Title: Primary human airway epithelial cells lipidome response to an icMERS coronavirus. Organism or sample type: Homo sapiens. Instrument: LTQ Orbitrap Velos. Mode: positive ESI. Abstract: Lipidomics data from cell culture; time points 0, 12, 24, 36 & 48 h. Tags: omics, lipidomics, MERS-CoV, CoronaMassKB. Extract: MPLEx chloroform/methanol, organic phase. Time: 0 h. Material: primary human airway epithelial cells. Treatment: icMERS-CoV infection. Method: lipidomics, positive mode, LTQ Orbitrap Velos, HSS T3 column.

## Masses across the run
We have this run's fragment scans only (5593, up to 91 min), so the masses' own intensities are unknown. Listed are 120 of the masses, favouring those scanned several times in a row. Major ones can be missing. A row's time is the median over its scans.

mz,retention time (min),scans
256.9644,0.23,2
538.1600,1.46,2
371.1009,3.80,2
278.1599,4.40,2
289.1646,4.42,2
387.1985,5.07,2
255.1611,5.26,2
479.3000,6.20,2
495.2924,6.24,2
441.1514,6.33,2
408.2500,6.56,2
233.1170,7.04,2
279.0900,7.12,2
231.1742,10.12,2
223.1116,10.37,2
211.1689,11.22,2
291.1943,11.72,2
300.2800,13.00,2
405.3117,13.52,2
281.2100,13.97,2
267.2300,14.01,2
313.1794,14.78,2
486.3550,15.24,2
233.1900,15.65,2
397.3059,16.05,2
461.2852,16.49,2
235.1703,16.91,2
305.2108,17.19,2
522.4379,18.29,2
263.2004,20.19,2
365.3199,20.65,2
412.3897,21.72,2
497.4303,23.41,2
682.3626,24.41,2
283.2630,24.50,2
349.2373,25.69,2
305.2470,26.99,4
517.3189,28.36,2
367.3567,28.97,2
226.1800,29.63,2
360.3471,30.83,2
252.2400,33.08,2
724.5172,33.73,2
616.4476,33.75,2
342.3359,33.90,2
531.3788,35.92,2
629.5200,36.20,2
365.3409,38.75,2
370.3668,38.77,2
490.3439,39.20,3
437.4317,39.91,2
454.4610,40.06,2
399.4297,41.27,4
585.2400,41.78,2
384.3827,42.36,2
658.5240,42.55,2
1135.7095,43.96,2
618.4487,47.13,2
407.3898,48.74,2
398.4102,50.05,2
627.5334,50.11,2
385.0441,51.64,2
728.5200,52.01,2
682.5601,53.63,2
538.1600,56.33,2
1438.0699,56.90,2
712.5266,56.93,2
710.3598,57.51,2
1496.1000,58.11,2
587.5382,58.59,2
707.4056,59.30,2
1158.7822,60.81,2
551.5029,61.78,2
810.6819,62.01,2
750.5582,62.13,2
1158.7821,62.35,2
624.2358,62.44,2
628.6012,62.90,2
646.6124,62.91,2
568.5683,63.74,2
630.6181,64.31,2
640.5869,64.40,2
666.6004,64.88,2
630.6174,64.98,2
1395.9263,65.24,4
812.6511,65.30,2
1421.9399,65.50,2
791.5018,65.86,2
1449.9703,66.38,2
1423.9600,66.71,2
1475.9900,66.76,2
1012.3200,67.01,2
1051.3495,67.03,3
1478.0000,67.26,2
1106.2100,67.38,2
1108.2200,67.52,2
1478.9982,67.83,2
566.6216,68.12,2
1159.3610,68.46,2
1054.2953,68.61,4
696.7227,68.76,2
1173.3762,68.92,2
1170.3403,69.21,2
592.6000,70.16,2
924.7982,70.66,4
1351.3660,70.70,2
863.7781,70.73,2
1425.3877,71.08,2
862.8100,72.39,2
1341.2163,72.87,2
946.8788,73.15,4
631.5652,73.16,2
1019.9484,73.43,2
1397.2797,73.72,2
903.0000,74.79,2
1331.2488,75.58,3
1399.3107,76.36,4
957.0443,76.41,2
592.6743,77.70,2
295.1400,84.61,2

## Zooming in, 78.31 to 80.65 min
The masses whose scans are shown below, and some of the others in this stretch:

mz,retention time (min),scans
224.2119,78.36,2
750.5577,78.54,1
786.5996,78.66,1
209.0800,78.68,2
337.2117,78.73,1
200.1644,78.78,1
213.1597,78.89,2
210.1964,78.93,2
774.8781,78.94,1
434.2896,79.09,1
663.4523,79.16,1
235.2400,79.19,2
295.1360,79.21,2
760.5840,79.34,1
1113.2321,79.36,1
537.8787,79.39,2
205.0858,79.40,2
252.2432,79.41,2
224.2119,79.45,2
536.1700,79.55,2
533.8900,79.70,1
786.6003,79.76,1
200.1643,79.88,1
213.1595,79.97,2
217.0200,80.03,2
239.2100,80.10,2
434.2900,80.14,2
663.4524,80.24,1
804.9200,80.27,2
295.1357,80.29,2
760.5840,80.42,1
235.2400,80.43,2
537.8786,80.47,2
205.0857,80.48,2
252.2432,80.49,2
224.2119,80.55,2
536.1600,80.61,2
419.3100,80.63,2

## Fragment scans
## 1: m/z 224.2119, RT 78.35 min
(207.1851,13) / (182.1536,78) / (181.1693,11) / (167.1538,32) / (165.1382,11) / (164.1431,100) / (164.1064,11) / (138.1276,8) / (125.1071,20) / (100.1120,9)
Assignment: Ion C13H26N3+, likely [M+H]+ of C13H25N3; structure open.
Peak assignments:
  207.1851 C13H23N2+ (NH3 lost)
  181.1693 C11H21N2+ (C2H5N lost)
  167.1538 C10H19N2+ (C3H7N lost)
  165.1382 C10H17N2+ (C3H9N lost)
  164.1431 C11H18N+ (C2H8N2 lost)
  138.1276 C9H16N+ (C4H10N2 lost)
  125.1071 C7H13N2+ (C6H13N lost)
  100.1120 C6H14N+ (C7H12N2 lost)
Ranked candidates for C13H25N3 [M+H]+:
  CC(C)C1N2CC3(C)CN1CC(C)(C2)C3N 0.11
  none of these 0.89

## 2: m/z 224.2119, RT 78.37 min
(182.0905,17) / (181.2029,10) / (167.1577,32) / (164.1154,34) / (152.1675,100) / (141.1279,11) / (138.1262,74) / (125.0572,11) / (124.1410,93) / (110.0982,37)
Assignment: Ion formula C13H26N3+; adduct and structure open. This scan alone may not settle the call. Some main peaks are unassigned, so the spectrum may be mixed.

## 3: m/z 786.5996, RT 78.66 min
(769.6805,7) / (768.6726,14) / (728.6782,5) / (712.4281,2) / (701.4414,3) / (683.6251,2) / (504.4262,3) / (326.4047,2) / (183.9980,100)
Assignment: Best ion formula, uncertain: C44H85NO8P+.

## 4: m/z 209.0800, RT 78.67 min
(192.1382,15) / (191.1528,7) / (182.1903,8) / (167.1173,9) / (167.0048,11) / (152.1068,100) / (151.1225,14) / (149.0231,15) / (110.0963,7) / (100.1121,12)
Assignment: Ion formula C11H13O4+; adduct and structure open. This scan alone may not settle the call.

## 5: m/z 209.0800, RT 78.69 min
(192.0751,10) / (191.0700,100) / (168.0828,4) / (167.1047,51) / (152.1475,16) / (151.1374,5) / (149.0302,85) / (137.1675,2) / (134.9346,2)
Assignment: Ion formula C11H13O4+; adduct and structure open. Some main peaks are unassigned, so the spectrum may be mixed.

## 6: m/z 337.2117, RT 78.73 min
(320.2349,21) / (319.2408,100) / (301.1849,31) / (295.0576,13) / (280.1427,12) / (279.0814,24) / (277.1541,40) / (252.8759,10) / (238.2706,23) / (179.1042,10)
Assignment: Best ion formula, uncertain: C18H29N2O4+. Some main peaks are unassigned, so the spectrum may be mixed.

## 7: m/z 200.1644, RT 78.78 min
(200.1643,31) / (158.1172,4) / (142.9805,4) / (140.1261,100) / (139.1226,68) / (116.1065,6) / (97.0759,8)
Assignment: Best ion formula, uncertain: C11H22NO2+. This spectrum alone may not be enough to confirm it.

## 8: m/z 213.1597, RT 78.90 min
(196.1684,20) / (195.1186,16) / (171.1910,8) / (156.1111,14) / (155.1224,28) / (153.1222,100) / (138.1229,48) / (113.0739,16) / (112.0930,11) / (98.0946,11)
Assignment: Ion formula C11H21N2O2+; adduct and structure open. This scan alone may not settle the call. Some main peaks are unassigned, so the spectrum may be mixed.

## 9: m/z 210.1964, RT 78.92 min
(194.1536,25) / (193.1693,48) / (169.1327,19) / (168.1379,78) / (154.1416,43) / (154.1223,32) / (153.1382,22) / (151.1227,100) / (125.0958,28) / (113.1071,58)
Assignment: Losses from the precursor: NH3 to 193.1693, C3H9N to 151.1227. Small ions: 153.1382 C9H17N2+, 151.1227 C9H15N2+, 113.1071 C6H13N2+.

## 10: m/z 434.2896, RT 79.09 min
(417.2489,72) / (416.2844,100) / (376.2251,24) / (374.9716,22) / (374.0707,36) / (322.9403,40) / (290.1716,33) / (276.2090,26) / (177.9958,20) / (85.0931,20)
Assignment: Best ion formula, uncertain: C25H40NO5+.

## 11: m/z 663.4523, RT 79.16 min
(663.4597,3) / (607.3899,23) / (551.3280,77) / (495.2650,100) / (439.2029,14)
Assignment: Likely Tris(2,4-di-tert-butylphenyl)phosphate, CC(C)(C)c1ccc(OP(=O)(Oc2ccc(C(C)(C)C)cc2C(C)(C)C)Oc2ccc(C(C)(C)C)cc2C(C)(C)C)c(C(C)(C)C)c1 (C42H63O4P, [M+H]+). Likely class: Organic phosphoric acids and derivatives.
Peak assignments:
  663.4597 C42H64O4P+ precursor
  607.3899 C38H56O4P+ (C4H8 lost)
  551.3280 C34H48O4P+ (C8H16 lost)
  495.2650 C30H40O4P+ (C12H24 lost)
  439.2029 C26H32O4P+
Ranked candidates for C42H63O4P [M+H]+:
  Tris(2,4-di-tert-butylphenyl)phosphate, CC(C)(C)c1ccc(OP(=O)(Oc2ccc(C(C)(C)C)cc2C(C)(C)C)Oc2ccc(C(C)(C)C)cc2C(C)(C)C)c(C(C)(C)C)c1 0.80
  tris(3,5-ditert-butylphenyl) phosphate, CC(C)(C)c1cc(OP(=O)(Oc2cc(C(C)(C)C)cc(C(C)(C)C)c2)Oc2cc(C(C)(C)C)cc(C(C)(C)C)c2)cc(C(C)(C)C)c1 0.04
  none of these 0.16

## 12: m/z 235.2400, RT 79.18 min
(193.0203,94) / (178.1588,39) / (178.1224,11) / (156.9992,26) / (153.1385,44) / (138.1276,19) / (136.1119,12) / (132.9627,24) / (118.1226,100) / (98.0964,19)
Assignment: Possibly a dimer of the ion at 118.1226.

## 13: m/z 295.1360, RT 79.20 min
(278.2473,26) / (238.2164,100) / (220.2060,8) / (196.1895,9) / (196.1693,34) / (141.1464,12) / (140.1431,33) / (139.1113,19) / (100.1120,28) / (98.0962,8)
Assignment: Small ions: 100.1120 C6H14N+, 98.0962 C6H12N+.

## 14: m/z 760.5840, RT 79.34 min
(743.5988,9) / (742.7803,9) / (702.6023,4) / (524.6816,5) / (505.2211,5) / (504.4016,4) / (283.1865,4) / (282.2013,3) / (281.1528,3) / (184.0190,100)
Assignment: Best ion formula, uncertain: C42H83NO8P+. This scan alone may not settle the call. Some main peaks are unassigned, so the spectrum may be mixed.

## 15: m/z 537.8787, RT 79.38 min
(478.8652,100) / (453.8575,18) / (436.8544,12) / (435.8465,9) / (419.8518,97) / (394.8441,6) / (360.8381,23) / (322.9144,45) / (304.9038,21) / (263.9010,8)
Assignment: Reads as inorganic or metal-containing ion.

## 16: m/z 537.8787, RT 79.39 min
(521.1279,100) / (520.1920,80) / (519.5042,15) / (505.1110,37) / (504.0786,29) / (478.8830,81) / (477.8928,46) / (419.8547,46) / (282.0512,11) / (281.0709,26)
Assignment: Reads as inorganic or metal-containing ion. This scan alone may not settle the call.

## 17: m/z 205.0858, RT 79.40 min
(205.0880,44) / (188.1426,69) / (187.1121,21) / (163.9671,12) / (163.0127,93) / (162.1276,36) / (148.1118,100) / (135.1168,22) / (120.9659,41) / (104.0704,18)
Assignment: No annotation.

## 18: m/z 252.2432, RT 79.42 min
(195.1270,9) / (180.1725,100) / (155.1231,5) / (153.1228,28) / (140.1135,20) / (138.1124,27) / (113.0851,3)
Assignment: Ion formula C15H30N3+; adduct and structure open. This scan alone may not settle the call. Some main peaks are unassigned, so the spectrum may be mixed.

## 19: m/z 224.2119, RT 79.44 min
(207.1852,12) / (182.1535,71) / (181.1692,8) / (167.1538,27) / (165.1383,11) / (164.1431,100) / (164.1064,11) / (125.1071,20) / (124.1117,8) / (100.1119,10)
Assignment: Ion C13H26N3+, likely [M+H]+ of C13H25N3; structure open.
Peak assignments:
  207.1852 C13H23N2+ (NH3 lost)
  181.1692 C11H21N2+ (C2H5N lost)
  167.1538 C10H19N2+ (C3H7N lost)
  165.1383 C10H17N2+ (C3H9N lost)
  164.1431 C11H18N+ (C2H8N2 lost)
  125.1071 C7H13N2+ (C6H13N lost)
  124.1117 C8H14N+ (C5H12N2 lost)
  100.1119 C6H14N+ (C7H12N2 lost)
Ranked candidates for C13H25N3 [M+H]+:
  CC(C)C1N2CC3(C)CN1CC(C)(C2)C3N 0.11
  none of these 0.89

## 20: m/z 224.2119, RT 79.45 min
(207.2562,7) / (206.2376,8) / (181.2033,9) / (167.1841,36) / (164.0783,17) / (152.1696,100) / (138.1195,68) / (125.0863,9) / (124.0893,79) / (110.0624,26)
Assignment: Ion formula C13H26N3+; adduct and structure open. This scan alone may not settle the call. Some main peaks are unassigned, so the spectrum may be mixed.

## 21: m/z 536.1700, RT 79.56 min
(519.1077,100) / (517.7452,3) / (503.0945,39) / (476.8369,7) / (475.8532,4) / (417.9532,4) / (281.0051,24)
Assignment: Reads as siloxane background ion. This scan alone may not settle the call.

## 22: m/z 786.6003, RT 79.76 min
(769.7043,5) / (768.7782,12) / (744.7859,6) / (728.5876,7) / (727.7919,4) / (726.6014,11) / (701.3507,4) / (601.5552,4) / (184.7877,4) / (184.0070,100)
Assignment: Best ion formula, uncertain: C44H85NO8P+. Likely class: Glycerophospholipids.

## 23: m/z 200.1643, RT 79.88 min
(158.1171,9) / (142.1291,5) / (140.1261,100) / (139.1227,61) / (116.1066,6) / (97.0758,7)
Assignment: Best ion formula, uncertain: C11H22NO2+. This spectrum alone may not be enough to confirm it.

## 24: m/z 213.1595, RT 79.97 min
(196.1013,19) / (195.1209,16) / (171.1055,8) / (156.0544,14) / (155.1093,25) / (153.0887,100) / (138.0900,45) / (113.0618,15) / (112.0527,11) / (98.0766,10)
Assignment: Ion formula C11H21N2O2+; adduct and structure open. This scan alone may not settle the call. Some main peaks are unassigned, so the spectrum may be mixed.

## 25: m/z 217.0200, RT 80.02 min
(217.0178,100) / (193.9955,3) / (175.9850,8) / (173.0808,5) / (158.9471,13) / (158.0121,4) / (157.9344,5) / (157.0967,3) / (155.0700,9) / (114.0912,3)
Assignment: No confident match or formula.

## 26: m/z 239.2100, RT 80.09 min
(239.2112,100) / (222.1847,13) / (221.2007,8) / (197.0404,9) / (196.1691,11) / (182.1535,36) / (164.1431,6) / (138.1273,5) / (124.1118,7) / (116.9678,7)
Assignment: Ion C14H27N2O+, likely [M+H]+ of C14H26N2O; structure open.
Peak assignments:
  239.2112 C14H27N2O+ precursor
  222.1847 C14H24NO+ (NH3 lost)
  221.2007 C14H25N2+ (H2O lost)
  196.1691 C12H22NO+ (C2H5N lost)
  182.1535 C11H20NO+ (C3H7N lost)
  164.1431 C11H18N+ (C3H9NO lost)
  138.1273 C9H16N+ (C5H11NO lost)
  124.1118 C8H14N+ (C6H13NO lost)

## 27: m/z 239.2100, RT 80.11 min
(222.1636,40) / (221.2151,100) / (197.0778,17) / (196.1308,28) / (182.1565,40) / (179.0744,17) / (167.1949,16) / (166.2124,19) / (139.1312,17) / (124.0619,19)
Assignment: Not annotated.

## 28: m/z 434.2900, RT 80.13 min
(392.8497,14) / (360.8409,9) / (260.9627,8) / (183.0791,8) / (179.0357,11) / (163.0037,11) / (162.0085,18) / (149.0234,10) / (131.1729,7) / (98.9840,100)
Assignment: Best ion formula, uncertain: C25H40NO5+. This scan alone may not settle the call. Some main peaks are unassigned, so the spectrum may be mixed.

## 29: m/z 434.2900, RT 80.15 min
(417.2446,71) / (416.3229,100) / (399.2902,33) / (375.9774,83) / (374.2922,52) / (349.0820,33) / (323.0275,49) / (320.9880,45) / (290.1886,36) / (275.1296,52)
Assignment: Best ion formula, uncertain: C25H40NO5+. Some main peaks are unassigned, so the spectrum may be mixed.

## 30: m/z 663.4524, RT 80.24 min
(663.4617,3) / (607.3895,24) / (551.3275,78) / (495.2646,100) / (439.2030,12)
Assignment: Likely Tris(2,4-di-tert-butylphenyl)phosphate, CC(C)(C)c1ccc(OP(=O)(Oc2ccc(C(C)(C)C)cc2C(C)(C)C)Oc2ccc(C(C)(C)C)cc2C(C)(C)C)c(C(C)(C)C)c1 (C42H63O4P, [M+H]+). Likely class: Organic phosphoric acids and derivatives.
Peak assignments:
  607.3895 C38H56O4P+ (C4H8 lost)
  551.3275 C34H48O4P+ (C8H16 lost)
  495.2646 C30H40O4P+ (C12H24 lost)
  439.2030 C26H32O4P+
Ranked candidates for C42H63O4P [M+H]+:
  Tris(2,4-di-tert-butylphenyl)phosphate, CC(C)(C)c1ccc(OP(=O)(Oc2ccc(C(C)(C)C)cc2C(C)(C)C)Oc2ccc(C(C)(C)C)cc2C(C)(C)C)c(C(C)(C)C)c1 0.80
  tris(3,5-ditert-butylphenyl) phosphate, CC(C)(C)c1cc(OP(=O)(Oc2cc(C(C)(C)C)cc(C(C)(C)C)c2)Oc2cc(C(C)(C)C)cc(C(C)(C)C)c2)cc(C(C)(C)C)c1 0.04
  none of these 0.16

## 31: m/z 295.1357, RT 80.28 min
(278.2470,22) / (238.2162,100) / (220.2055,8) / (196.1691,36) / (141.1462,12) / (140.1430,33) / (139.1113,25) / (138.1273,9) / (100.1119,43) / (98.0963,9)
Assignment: Small ions: 100.1119 C6H14N+, 98.0963 C6H12N+.

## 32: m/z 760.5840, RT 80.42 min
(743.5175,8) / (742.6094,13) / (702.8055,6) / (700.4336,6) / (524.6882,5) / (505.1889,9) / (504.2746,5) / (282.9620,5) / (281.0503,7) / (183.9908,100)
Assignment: Best ion formula, uncertain: C42H83NO8P+. This scan alone may not settle the call.
Peak assignments:
  183.9908 C7H5O4P+•

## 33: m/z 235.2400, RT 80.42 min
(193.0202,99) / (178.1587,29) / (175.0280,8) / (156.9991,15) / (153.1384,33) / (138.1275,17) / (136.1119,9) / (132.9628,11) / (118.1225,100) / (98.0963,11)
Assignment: Possibly a dimer of the ion at 118.1225.

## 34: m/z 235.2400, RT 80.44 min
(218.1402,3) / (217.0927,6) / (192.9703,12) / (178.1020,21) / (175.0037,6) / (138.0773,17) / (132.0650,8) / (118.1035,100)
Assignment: No confident match or formula.

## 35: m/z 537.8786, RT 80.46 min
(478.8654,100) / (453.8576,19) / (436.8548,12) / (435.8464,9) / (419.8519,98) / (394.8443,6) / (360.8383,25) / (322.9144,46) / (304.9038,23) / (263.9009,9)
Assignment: Reads as inorganic or metal-containing ion.

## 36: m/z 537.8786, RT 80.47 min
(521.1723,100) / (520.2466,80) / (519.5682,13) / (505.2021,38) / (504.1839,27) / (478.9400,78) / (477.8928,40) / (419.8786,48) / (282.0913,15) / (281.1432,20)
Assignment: Reads as inorganic or metal-containing ion. This scan alone may not settle the call.

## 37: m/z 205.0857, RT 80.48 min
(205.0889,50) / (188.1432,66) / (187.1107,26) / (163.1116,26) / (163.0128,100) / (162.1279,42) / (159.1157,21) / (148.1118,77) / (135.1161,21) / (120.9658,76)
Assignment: No confident match or formula.

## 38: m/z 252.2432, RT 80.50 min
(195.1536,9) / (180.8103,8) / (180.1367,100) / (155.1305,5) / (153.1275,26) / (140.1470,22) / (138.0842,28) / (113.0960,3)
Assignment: Ion formula C15H30N3+; adduct and structure open. This scan alone may not settle the call. Some main peaks are unassigned, so the spectrum may be mixed.

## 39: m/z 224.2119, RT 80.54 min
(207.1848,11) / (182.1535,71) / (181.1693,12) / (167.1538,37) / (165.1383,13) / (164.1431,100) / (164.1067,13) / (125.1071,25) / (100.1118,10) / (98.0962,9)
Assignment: Ion C13H26N3+, likely [M+H]+ of C13H25N3; structure open.
Peak assignments:
  207.1848 C13H23N2+ (NH3 lost)
  181.1693 C11H21N2+ (C2H5N lost)
  167.1538 C10H19N2+ (C3H7N lost)
  165.1383 C10H17N2+ (C3H9N lost)
  164.1431 C11H18N+ (C2H8N2 lost)
  125.1071 C7H13N2+ (C6H13N lost)
  100.1118 C6H14N+ (C7H12N2 lost)
  98.0962 C6H12N+ (C7H14N2 lost)
Ranked candidates for C13H25N3 [M+H]+:
  CC(C)C1N2CC3(C)CN1CC(C)(C2)C3N 0.11
  none of these 0.89

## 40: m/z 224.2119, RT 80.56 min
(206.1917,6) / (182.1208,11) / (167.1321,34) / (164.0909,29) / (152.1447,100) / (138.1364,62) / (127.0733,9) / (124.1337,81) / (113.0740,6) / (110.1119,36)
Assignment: Ion formula C13H26N3+; adduct and structure open. This scan alone may not settle the call. Some main peaks are unassigned, so the spectrum may be mixed.

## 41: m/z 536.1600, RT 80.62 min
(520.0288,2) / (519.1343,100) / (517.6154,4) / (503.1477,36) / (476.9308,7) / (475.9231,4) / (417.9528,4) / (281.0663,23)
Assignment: Candidate ion formulas, none certain: C22H29ClF2N3O8+, score 0.14. Losses from the precursor: NH3 to 519.1343.

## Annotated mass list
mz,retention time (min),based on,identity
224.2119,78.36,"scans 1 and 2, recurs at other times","probably C13H25N3 [M+H]+ (perhaps background, or a peak's tail)"
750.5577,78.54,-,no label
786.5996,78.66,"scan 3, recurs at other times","tentatively C44H85NO8P+ (perhaps background, or a peak's tail)"
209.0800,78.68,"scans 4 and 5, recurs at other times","probably C11H13O4+ (perhaps background, or a peak's tail)"
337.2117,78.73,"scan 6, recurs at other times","tentatively C18H29N2O4+ (the spectrum may be mixed) (perhaps background, or a peak's tail)"
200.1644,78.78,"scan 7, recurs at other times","tentatively C11H22NO2+ (perhaps background, or a peak's tail)"
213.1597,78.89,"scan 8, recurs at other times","probably C11H21N2O2+ (the spectrum may be mixed) (perhaps background, or a peak's tail)"
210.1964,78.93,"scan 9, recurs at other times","no label (perhaps background, or a peak's tail)"
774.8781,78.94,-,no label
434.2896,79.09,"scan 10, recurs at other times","tentatively C25H40NO5+ (perhaps background, or a peak's tail)"
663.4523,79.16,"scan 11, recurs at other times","likely Tris(2,4-di-tert-butylphenyl)phosphate, C42H63O4P [M+H]+, usually a lab contaminant (perhaps background, or a peak's tail)"
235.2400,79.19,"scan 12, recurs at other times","no label (perhaps background, or a peak's tail)"
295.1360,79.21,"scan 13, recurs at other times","no label (perhaps background, or a peak's tail)"
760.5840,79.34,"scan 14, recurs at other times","tentatively C42H83NO8P+ (the spectrum may be mixed) (perhaps background, or a peak's tail)"
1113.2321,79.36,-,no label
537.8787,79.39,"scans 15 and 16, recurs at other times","probably an inorganic or metal-containing ion (perhaps background, or a peak's tail)"
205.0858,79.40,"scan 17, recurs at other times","no label (perhaps background, or a peak's tail)"
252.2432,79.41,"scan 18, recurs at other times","probably C15H30N3+ (the spectrum may be mixed) (perhaps background, or a peak's tail)"
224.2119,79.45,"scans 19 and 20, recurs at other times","probably C13H25N3 [M+H]+ (perhaps background, or a peak's tail)"
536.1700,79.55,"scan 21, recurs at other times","probably a siloxane background ion (perhaps background, or a peak's tail)"
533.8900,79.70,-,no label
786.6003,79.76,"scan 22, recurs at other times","tentatively C44H85NO8P+ (perhaps background, or a peak's tail)"
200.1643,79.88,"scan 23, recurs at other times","tentatively C11H22NO2+ (perhaps background, or a peak's tail)"
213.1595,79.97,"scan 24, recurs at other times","probably C11H21N2O2+ (the spectrum may be mixed) (perhaps background, or a peak's tail)"
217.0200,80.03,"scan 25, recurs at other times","no label (perhaps background, or a peak's tail)"
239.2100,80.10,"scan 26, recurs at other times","probably C14H26N2O [M+H]+ (perhaps background, or a peak's tail)"
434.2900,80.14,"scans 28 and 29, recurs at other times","tentatively C25H40NO5+ (the spectrum may be mixed) (perhaps background, or a peak's tail)"
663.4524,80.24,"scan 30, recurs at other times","likely Tris(2,4-di-tert-butylphenyl)phosphate, C42H63O4P [M+H]+, usually a lab contaminant (perhaps background, or a peak's tail)"
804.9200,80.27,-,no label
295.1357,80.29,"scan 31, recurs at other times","no label (perhaps background, or a peak's tail)"
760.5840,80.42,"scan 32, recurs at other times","tentatively C42H83NO8P+ (perhaps background, or a peak's tail)"
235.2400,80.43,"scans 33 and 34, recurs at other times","no label (perhaps background, or a peak's tail)"
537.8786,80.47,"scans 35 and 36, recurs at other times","probably an inorganic or metal-containing ion (perhaps background, or a peak's tail)"
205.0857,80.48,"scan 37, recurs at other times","no label (perhaps background, or a peak's tail)"
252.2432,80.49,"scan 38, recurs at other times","probably C15H30N3+ (the spectrum may be mixed) (perhaps background, or a peak's tail)"
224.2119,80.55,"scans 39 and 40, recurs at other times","probably C13H25N3 [M+H]+ (perhaps background, or a peak's tail)"
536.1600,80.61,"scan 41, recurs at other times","no label (perhaps background, or a peak's tail)"
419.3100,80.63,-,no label